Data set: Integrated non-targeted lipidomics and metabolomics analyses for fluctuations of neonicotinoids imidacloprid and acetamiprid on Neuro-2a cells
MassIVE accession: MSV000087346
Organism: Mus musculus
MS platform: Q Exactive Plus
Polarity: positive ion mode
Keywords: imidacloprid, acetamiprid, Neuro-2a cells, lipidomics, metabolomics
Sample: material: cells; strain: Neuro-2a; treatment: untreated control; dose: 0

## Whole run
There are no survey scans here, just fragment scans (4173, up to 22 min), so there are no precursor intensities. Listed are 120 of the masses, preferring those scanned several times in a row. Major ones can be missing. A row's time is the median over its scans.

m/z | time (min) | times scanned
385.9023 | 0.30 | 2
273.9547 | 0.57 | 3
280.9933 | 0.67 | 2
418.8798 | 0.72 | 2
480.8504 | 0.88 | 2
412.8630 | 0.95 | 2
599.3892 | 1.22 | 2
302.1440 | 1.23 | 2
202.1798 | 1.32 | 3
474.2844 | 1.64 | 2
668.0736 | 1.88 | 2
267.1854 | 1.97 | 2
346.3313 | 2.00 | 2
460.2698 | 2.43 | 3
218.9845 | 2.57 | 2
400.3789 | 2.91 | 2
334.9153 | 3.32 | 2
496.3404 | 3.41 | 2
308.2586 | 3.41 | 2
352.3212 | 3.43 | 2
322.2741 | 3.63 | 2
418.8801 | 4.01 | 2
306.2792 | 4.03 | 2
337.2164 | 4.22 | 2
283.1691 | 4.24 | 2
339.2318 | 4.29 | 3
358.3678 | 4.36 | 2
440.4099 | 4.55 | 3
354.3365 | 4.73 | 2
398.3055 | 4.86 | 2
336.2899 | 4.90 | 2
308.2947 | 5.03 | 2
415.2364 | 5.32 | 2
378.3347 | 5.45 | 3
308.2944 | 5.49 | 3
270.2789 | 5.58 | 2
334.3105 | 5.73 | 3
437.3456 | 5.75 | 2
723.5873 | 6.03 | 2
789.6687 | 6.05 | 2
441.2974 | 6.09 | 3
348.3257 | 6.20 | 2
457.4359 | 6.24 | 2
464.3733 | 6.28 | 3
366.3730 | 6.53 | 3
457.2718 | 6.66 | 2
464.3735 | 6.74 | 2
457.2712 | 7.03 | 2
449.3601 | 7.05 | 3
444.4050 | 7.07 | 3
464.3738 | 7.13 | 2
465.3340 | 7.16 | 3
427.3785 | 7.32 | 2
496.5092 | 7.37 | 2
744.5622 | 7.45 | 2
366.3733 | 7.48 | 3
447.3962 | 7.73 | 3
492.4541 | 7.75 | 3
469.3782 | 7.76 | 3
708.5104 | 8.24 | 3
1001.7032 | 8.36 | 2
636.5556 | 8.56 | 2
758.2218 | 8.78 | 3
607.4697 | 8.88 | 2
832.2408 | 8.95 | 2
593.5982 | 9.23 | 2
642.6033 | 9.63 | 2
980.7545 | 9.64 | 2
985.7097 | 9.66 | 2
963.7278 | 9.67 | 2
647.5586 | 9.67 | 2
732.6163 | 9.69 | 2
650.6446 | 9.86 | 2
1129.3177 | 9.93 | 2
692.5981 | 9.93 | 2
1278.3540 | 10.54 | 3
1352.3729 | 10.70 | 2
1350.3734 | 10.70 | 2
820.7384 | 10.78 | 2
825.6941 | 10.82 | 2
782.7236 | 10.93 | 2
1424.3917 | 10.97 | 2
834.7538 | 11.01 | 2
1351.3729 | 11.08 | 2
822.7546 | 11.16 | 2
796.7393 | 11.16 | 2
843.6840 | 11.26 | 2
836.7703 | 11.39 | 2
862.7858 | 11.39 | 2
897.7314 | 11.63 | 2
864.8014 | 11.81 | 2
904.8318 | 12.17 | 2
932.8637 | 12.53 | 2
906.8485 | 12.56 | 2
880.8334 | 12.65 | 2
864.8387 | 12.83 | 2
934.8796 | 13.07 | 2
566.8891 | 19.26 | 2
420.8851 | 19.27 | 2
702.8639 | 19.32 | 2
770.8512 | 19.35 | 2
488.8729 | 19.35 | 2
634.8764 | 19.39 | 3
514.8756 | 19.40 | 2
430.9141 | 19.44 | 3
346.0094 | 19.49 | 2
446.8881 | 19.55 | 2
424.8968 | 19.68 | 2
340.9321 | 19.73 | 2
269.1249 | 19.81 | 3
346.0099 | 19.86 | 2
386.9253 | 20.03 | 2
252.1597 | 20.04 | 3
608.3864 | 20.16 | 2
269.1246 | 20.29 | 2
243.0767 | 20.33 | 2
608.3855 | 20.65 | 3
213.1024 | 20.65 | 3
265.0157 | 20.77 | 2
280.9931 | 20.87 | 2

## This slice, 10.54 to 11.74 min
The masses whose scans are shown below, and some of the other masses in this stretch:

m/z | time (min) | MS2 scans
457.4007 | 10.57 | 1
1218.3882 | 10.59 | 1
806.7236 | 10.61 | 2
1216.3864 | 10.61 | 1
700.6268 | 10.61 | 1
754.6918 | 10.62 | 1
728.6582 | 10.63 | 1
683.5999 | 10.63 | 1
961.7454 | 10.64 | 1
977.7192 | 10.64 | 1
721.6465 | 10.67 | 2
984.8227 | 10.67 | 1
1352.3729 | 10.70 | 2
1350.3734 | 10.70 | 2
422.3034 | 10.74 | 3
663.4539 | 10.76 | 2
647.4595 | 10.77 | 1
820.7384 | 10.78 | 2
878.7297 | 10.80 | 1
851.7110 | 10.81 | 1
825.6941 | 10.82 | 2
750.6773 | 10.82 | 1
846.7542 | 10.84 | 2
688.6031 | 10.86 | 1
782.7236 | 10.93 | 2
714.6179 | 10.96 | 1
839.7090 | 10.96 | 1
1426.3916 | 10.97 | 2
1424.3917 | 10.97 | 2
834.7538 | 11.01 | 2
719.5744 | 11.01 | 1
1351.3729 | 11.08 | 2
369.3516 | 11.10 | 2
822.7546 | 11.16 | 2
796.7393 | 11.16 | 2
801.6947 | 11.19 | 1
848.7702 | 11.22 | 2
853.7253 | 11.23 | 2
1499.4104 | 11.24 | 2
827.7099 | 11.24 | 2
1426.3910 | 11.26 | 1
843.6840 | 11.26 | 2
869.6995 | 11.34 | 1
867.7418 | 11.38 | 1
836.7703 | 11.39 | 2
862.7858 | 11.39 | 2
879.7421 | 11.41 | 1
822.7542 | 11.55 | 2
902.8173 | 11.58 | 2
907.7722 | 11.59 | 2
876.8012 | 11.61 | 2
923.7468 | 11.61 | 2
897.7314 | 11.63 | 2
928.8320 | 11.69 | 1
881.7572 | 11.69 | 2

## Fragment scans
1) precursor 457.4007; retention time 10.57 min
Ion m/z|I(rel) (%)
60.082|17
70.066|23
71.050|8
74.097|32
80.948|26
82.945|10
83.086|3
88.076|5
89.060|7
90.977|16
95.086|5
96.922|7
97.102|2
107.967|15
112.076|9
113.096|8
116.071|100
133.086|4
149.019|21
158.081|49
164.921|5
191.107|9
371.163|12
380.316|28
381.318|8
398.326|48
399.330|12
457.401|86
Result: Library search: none. Formula candidates: C26H53N2O4+ 0.20. Small ions: 158.081 C7H12NO3+, 116.071 C5H10NO2+, 113.096 C7H13O+, 112.076 C6H10NO+, 89.060 C4H9O2+, 74.097 C4H12N+, 71.050 C4H7O+, 70.066 C4H8N+.

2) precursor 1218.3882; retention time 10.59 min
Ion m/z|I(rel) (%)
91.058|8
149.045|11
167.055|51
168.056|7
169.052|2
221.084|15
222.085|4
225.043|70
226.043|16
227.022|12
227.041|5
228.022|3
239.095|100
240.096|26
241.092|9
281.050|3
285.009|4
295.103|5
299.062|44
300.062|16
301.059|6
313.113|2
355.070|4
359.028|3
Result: Likely siloxane background ion. Estimated probability 0.95.

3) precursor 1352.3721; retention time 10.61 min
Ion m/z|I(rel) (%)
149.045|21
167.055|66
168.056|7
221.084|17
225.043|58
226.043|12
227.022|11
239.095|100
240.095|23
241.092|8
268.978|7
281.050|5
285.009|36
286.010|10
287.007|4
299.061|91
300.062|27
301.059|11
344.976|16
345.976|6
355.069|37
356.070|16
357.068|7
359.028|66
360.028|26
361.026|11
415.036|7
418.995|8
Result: Likely siloxane background ion. Estimated probability 0.95.

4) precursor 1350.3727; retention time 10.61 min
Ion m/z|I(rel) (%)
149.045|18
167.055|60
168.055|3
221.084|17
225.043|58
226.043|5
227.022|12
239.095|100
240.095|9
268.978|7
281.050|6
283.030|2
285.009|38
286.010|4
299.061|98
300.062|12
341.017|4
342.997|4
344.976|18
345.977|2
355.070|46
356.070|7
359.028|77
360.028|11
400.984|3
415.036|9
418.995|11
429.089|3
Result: Likely siloxane background ion. Estimated probability 0.95.

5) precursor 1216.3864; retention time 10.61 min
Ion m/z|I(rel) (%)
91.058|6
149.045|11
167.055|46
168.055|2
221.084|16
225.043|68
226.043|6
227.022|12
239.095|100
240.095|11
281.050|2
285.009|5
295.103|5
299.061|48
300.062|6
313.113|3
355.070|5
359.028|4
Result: Likely siloxane background ion. Estimated probability 0.95.

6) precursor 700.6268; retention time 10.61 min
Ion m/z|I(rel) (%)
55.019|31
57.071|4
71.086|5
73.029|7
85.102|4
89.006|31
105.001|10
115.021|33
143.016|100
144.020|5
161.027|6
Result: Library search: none. Formula: undetermined. Small ions: 73.029 C3H5O2+, 71.086 C5H11+.

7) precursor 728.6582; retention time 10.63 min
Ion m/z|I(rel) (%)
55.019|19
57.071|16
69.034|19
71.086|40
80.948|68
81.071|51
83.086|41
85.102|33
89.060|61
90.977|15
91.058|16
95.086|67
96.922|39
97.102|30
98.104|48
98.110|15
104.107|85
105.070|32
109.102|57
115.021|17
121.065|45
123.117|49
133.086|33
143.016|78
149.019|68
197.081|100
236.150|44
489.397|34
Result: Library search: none. Formula: undetermined. Small ions: 121.065 C8H9O+, 109.102 C8H13+, 105.070 C8H9+, 104.107 C5H14NO+, 97.102 C7H13+, 95.086 C7H11+, 89.060 C4H9O2+, 85.102 C6H13+, 83.086 C6H11+, 81.071 C6H9+, 71.086 C5H11+, 69.034 C4H5O+.

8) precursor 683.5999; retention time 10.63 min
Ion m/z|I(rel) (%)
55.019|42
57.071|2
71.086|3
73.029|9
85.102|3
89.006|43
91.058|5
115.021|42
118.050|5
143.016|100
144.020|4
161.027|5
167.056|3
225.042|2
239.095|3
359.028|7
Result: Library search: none. Formula candidates: C42H83O4S+ 0.09. Small ions: 118.050 C4H8NO3+, 73.029 C3H5O2+.

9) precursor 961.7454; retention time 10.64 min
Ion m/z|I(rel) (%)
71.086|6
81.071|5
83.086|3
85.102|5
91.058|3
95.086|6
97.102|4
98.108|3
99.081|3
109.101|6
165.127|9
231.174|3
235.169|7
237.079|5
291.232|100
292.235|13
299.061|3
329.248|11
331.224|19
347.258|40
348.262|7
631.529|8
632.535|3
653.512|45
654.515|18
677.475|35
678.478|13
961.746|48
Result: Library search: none. Formula: undetermined. Small ions: 109.101 C8H13+, 95.086 C7H11+, 81.071 C6H9+, 71.086 C5H11+.

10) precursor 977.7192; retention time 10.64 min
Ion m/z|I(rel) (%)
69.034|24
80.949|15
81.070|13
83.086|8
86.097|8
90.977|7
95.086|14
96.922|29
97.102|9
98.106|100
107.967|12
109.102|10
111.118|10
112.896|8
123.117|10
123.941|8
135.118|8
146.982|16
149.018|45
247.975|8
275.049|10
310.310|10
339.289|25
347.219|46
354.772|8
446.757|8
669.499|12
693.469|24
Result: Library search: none. Formula: undetermined. Small ions: 135.118 C10H15+, 109.102 C8H13+, 97.102 C7H13+, 95.086 C7H11+, 86.097 C5H12N+, 83.086 C6H11+, 81.070 C6H9+, 69.034 C4H5O+.

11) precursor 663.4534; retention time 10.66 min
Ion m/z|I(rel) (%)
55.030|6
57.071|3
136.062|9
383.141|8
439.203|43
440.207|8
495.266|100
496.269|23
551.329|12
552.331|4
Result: Likely Tris(2,4-di-tert-butylphenyl)phosphate, CC(C)(C)c1ccc(OP(=O)(Oc2ccc(C(C)(C)C)cc2C(C)(C)C)Oc2ccc(C(C)(C)C)cc2C(C)(C)C)c(C(C)(C)C)c1 (C42H63O4P, [M+H]+). Estimated probability 0.81. Class: Organic phosphoric acids and derivatives.
Peak formulas, by exact mass: 383.141: C22H24O4P+; 439.203: C26H32O4P+; 495.266: C30H40O4P+; 551.329: C34H48O4P+
Chance of each structure for C42H63O4P [M+H]+: Tris(2,4-di-tert-butylphenyl)phosphate, CC(C)(C)c1ccc(OP(=O)(Oc2ccc(C(C)(C)C)cc2C(C)(C)C)Oc2ccc(C(C)(C)C)cc2C(C)(C)C)c(C(C)(C)C)c1, p=0.81; not listed, p=0.19

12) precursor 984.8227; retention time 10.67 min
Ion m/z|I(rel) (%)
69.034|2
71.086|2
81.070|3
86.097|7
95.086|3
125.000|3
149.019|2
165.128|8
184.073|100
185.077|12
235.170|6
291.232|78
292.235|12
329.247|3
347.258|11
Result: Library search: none. Formula: undetermined. Small ions: 165.128 C11H17O+, 86.097 C5H12N+.

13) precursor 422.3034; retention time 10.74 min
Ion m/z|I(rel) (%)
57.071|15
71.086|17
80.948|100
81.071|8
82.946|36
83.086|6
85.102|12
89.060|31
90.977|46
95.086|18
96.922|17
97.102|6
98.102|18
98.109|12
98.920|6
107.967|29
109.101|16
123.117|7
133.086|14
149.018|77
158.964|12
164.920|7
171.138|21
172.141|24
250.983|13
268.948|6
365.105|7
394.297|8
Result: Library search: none. Formula: undetermined. Small ions: 171.138 C10H19O2+, 133.086 C6H13O3+, 109.101 C8H13+, 97.102 C7H13+, 95.086 C7H11+, 89.060 C4H9O2+, 85.102 C6H13+, 83.086 C6H11+, 81.071 C6H9+, 71.086 C5H11+.

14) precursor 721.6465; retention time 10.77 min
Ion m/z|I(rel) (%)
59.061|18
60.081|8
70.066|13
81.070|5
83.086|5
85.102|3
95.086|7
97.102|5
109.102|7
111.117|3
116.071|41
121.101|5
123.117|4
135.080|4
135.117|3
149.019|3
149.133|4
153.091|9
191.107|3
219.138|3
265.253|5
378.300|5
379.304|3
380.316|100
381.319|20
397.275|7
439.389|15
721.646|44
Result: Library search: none. Formula candidates: C44H85N2O5+ 0.13. Small ions: 116.071 C5H10NO2+, 109.102 C8H13+, 95.086 C7H11+, 81.070 C6H9+, 70.066 C4H8N+, 60.081 C3H10N+.

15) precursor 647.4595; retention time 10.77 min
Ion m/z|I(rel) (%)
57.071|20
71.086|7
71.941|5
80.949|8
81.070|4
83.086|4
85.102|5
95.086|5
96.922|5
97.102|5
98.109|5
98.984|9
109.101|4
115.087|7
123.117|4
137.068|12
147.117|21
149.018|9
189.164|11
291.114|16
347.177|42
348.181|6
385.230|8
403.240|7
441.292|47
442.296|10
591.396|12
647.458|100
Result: Tentatively Irgafos 168, CC(C)(C)c1ccc(OP(Oc2ccc(C(C)(C)C)cc2C(C)(C)C)Oc2ccc(C(C)(C)C)cc2C(C)(C)C)c(C(C)(C)C)c1 or a related isomer (C42H63O3P, [M+H]+). Estimated probability 0.56. Class: Benzene and substituted derivatives.
Peak formulas, by exact mass: 57.071: C4H9+; 71.086: C5H11+; 81.070: C6H9+; 83.086: C6H11+; 85.102: C6H13+; 95.086: C7H11+; 97.102: C7H13+; 109.101: C8H13+; 147.117: C11H15+; 189.164: C14H21+; 347.177: C20H28O3P+; 403.240: C24H36O3P+; 591.396: C38H56O3P+ (loss of C4H8); 647.458: C42H64O3P+ precursor
Chance of each structure for C42H63O3P [M+H]+: Irgafos 168, CC(C)(C)c1ccc(OP(Oc2ccc(C(C)(C)C)cc2C(C)(C)C)Oc2ccc(C(C)(C)C)cc2C(C)(C)C)c(C(C)(C)C)c1, p=0.45; tris(2,6-ditert-butylphenyl) phosphite, CC(C)(C)c1cccc(C(C)(C)C)c1OP(Oc1c(C(C)(C)C)cccc1C(C)(C)C)Oc1c(C(C)(C)C)cccc1C(C)(C)C, p=0.03; not listed, p=0.52

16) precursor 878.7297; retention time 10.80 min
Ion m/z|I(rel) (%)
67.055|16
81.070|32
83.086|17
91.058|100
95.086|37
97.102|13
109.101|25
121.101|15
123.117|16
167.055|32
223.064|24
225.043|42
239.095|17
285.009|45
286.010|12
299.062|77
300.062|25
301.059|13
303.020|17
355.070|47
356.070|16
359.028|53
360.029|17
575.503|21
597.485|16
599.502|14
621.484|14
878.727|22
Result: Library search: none. Formula: undetermined. Small ions: 109.101 C8H13+, 97.102 C7H13+, 95.086 C7H11+, 83.086 C6H11+, 81.070 C6H9+, 67.055 C5H7+.

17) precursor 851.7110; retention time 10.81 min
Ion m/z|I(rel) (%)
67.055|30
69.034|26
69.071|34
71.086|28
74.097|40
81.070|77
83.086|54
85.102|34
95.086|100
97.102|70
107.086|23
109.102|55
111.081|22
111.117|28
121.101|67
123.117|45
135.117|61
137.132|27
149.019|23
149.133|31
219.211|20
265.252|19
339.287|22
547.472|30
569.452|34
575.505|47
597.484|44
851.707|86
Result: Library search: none. Formula: undetermined. Small ions: 149.133 C11H17+, 137.132 C10H17+, 135.117 C10H15+, 111.117 C8H15+, 111.081 C7H11O+, 109.102 C8H13+, 107.086 C8H11+, 97.102 C7H13+, 95.086 C7H11+, 85.102 C6H13+, 83.086 C6H11+, 81.070 C6H9+, 74.097 C4H12N+, 71.086 C5H11+, 69.071 C5H9+, 69.034 C4H5O+, 67.055 C5H7+.

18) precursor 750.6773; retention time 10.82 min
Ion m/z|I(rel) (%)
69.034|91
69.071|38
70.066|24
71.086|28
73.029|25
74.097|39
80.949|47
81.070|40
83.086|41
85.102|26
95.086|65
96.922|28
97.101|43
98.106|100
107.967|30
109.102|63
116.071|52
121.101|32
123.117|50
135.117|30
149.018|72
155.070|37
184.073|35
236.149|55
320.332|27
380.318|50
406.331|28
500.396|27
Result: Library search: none. Formula: undetermined. Small ions: 116.071 C5H10NO2+, 109.102 C8H13+, 97.101 C7H13+, 95.086 C7H11+, 85.102 C6H13+, 83.086 C6H11+, 81.070 C6H9+, 74.097 C4H12N+, 73.029 C3H5O2+, 71.086 C5H11+, 70.066 C4H8N+, 69.071 C5H9+, 69.034 C4H5O+.

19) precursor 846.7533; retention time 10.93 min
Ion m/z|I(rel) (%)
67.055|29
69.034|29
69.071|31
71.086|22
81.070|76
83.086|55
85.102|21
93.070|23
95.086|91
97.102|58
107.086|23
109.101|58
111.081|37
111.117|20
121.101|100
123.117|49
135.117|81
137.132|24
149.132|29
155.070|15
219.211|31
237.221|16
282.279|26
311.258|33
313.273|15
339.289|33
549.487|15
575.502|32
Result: triacylglycerol; TG 50:3; C53H96O6; [M+NH4]+.
Peak formulas, by exact mass: 67.055: C5H7+; 69.034: C4H5O+; 69.071: C5H9+; 71.086: C5H11+; 81.070: C6H9+; 83.086: C6H11+; 85.102: C6H13+; 93.070: C7H9+; 95.086: C7H11+; 97.102: C7H13+; 107.086: C8H11+; 109.101: C8H13+; 111.081: C7H11O+; 111.117: C8H15+; 135.117: C10H15+; 137.132: C10H17+; 149.132: C11H17+; 155.070: C8H11O3+; 219.211: C16H27+; 311.258: C19H35O3+; 339.289: C21H39O3+; 549.487: C35H65O4+

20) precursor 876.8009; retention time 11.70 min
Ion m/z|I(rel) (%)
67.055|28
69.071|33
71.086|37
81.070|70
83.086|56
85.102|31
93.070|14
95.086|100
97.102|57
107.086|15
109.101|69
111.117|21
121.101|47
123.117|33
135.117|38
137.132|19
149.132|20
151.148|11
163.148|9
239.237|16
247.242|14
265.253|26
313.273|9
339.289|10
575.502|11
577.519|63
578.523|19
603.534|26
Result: [M+NH4]+ of TG 52:2, C55H102O6 (rule-based lipid annotation). Only the total of carbons and double bonds is known.
Peak formulas, by exact mass: 67.055: C5H7+; 69.071: C5H9+; 71.086: C5H11+; 81.070: C6H9+; 83.086: C6H11+; 85.102: C6H13+; 93.070: C7H9+; 95.086: C7H11+; 97.102: C7H13+; 107.086: C8H11+; 109.101: C8H13+; 111.117: C8H15+; 135.117: C10H15+; 137.132: C10H17+; 149.132: C11H17+; 151.148: C11H19+; 163.148: C12H19+; 239.237: C16H31O+; 247.242: C18H31+; 265.253: C18H33O+; 577.519: C37H69O4+

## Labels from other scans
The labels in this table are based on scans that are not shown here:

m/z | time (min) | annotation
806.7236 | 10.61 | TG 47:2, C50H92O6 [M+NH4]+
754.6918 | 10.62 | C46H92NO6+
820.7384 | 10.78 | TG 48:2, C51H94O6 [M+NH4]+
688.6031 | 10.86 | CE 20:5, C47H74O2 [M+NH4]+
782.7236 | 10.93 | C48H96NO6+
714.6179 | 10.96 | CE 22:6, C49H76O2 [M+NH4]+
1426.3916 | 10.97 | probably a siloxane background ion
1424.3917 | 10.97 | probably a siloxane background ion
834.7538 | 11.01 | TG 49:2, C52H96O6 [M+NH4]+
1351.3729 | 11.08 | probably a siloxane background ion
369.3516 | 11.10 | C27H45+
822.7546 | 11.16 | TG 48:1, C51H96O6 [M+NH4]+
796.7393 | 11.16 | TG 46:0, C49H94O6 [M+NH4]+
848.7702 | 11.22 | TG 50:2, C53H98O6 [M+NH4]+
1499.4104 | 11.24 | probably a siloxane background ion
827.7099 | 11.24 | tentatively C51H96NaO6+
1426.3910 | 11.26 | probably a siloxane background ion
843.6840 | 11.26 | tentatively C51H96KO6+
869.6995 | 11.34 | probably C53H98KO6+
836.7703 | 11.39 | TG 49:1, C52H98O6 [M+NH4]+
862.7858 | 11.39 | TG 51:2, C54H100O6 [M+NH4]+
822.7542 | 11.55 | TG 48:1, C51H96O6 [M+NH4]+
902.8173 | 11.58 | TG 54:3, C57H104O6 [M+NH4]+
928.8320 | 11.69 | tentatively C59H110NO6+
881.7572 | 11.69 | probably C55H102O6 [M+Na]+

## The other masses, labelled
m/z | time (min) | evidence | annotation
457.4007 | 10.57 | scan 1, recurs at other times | unknown (perhaps background, or a peak's tail)
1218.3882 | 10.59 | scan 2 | probably a siloxane background ion
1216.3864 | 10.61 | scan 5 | probably a siloxane background ion
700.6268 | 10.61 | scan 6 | unknown
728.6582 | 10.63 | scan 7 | unknown
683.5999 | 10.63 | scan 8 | unknown
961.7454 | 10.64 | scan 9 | unknown
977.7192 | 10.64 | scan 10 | unknown
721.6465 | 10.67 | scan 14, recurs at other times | unknown (perhaps background, or a peak's tail)
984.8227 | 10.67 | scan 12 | unknown
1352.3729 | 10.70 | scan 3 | probably a siloxane background ion
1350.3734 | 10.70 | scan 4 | probably a siloxane background ion
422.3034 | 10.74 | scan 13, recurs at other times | unknown (perhaps background, or a peak's tail)
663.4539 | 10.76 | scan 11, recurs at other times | likely Tris(2,4-di-tert-butylphenyl)phosphate, C42H63O4P [M+H]+, usually a lab contaminant (perhaps background, or a peak's tail)
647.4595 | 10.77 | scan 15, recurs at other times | tentatively Irgafos 168 or an isomer, C42H63O3P [M+H]+, usually a lab contaminant (perhaps background, or a peak's tail)
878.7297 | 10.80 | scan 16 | unknown
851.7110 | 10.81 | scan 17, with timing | probably [M+Na]+ of the molecule that gives 846.7542 (TG 50:3)
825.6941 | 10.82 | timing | probably [M+Na]+ of the molecule that gives 820.7384 (TG 48:2)
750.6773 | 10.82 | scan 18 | unknown
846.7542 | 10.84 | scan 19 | TG 50:3, C53H96O6 [M+NH4]+
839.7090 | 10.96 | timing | probably [M+Na]+ of the molecule that gives 834.7538 (TG 49:2)
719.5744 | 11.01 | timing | probably [M+Na]+ of the molecule that gives 714.6179 (CE 22:6)
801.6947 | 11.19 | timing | probably [M+Na]+ of the molecule that gives 796.7393 (TG 46:0)
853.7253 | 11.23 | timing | probably [M+Na]+ of the molecule that gives 848.7702 (TG 50:2)
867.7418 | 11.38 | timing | probably [M+Na]+ of the molecule that gives 862.7858 (TG 51:2)
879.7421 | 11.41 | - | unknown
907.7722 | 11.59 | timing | probably [M+Na]+ of the molecule that gives 902.8173 (TG 54:3)
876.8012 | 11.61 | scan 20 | TG 52:2, C55H102O6 [M+NH4]+
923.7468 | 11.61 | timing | probably [M+K]+ of the molecule that gives 902.8173 (TG 54:3)
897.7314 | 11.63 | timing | probably [M+K]+ of the molecule that gives 876.8012 (TG 52:2)

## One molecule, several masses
- At 10.78 min, 2 masses probably come from one molecule, TG 48:2 (C51H94O6): 820.7384 [M+NH4]+ and 825.6941 [M+Na]+.
- At 10.84 min, 2 masses probably come from one molecule, TG 50:3 (C53H96O6): 846.7542 [M+NH4]+ and 851.7110 [M+Na]+.
- At 10.96 min, 2 masses probably come from one molecule, CE 22:6 (C49H76O2): 714.6179 [M+NH4]+ and 719.5744 [M+Na]+.
- At 11.01 min, 2 masses probably come from one molecule, TG 49:2 (C52H96O6): 834.7538 [M+NH4]+ and 839.7090 [M+Na]+.
- At 11.16 min, 2 masses probably come from one molecule, TG 46:0 (C49H94O6): 796.7393 [M+NH4]+ and 801.6947 [M+Na]+.
- At 11.22 min, 2 masses probably come from one molecule, TG 50:2 (C53H98O6): 848.7702 [M+NH4]+ and 853.7253 [M+Na]+.
- At 11.39 min, 2 masses probably come from one molecule, TG 51:2 (C54H100O6): 862.7858 [M+NH4]+ and 867.7418 [M+Na]+.
- At 11.58 min, 3 masses probably come from one molecule, TG 54:3 (C57H104O6): 902.8173 [M+NH4]+, 907.7722 [M+Na]+ and 923.7468 [M+K]+.
- At 11.61 min, 2 masses probably come from one molecule, TG 52:2 (C55H102O6): 876.8012 [M+NH4]+ and 897.7314 [M+K]+.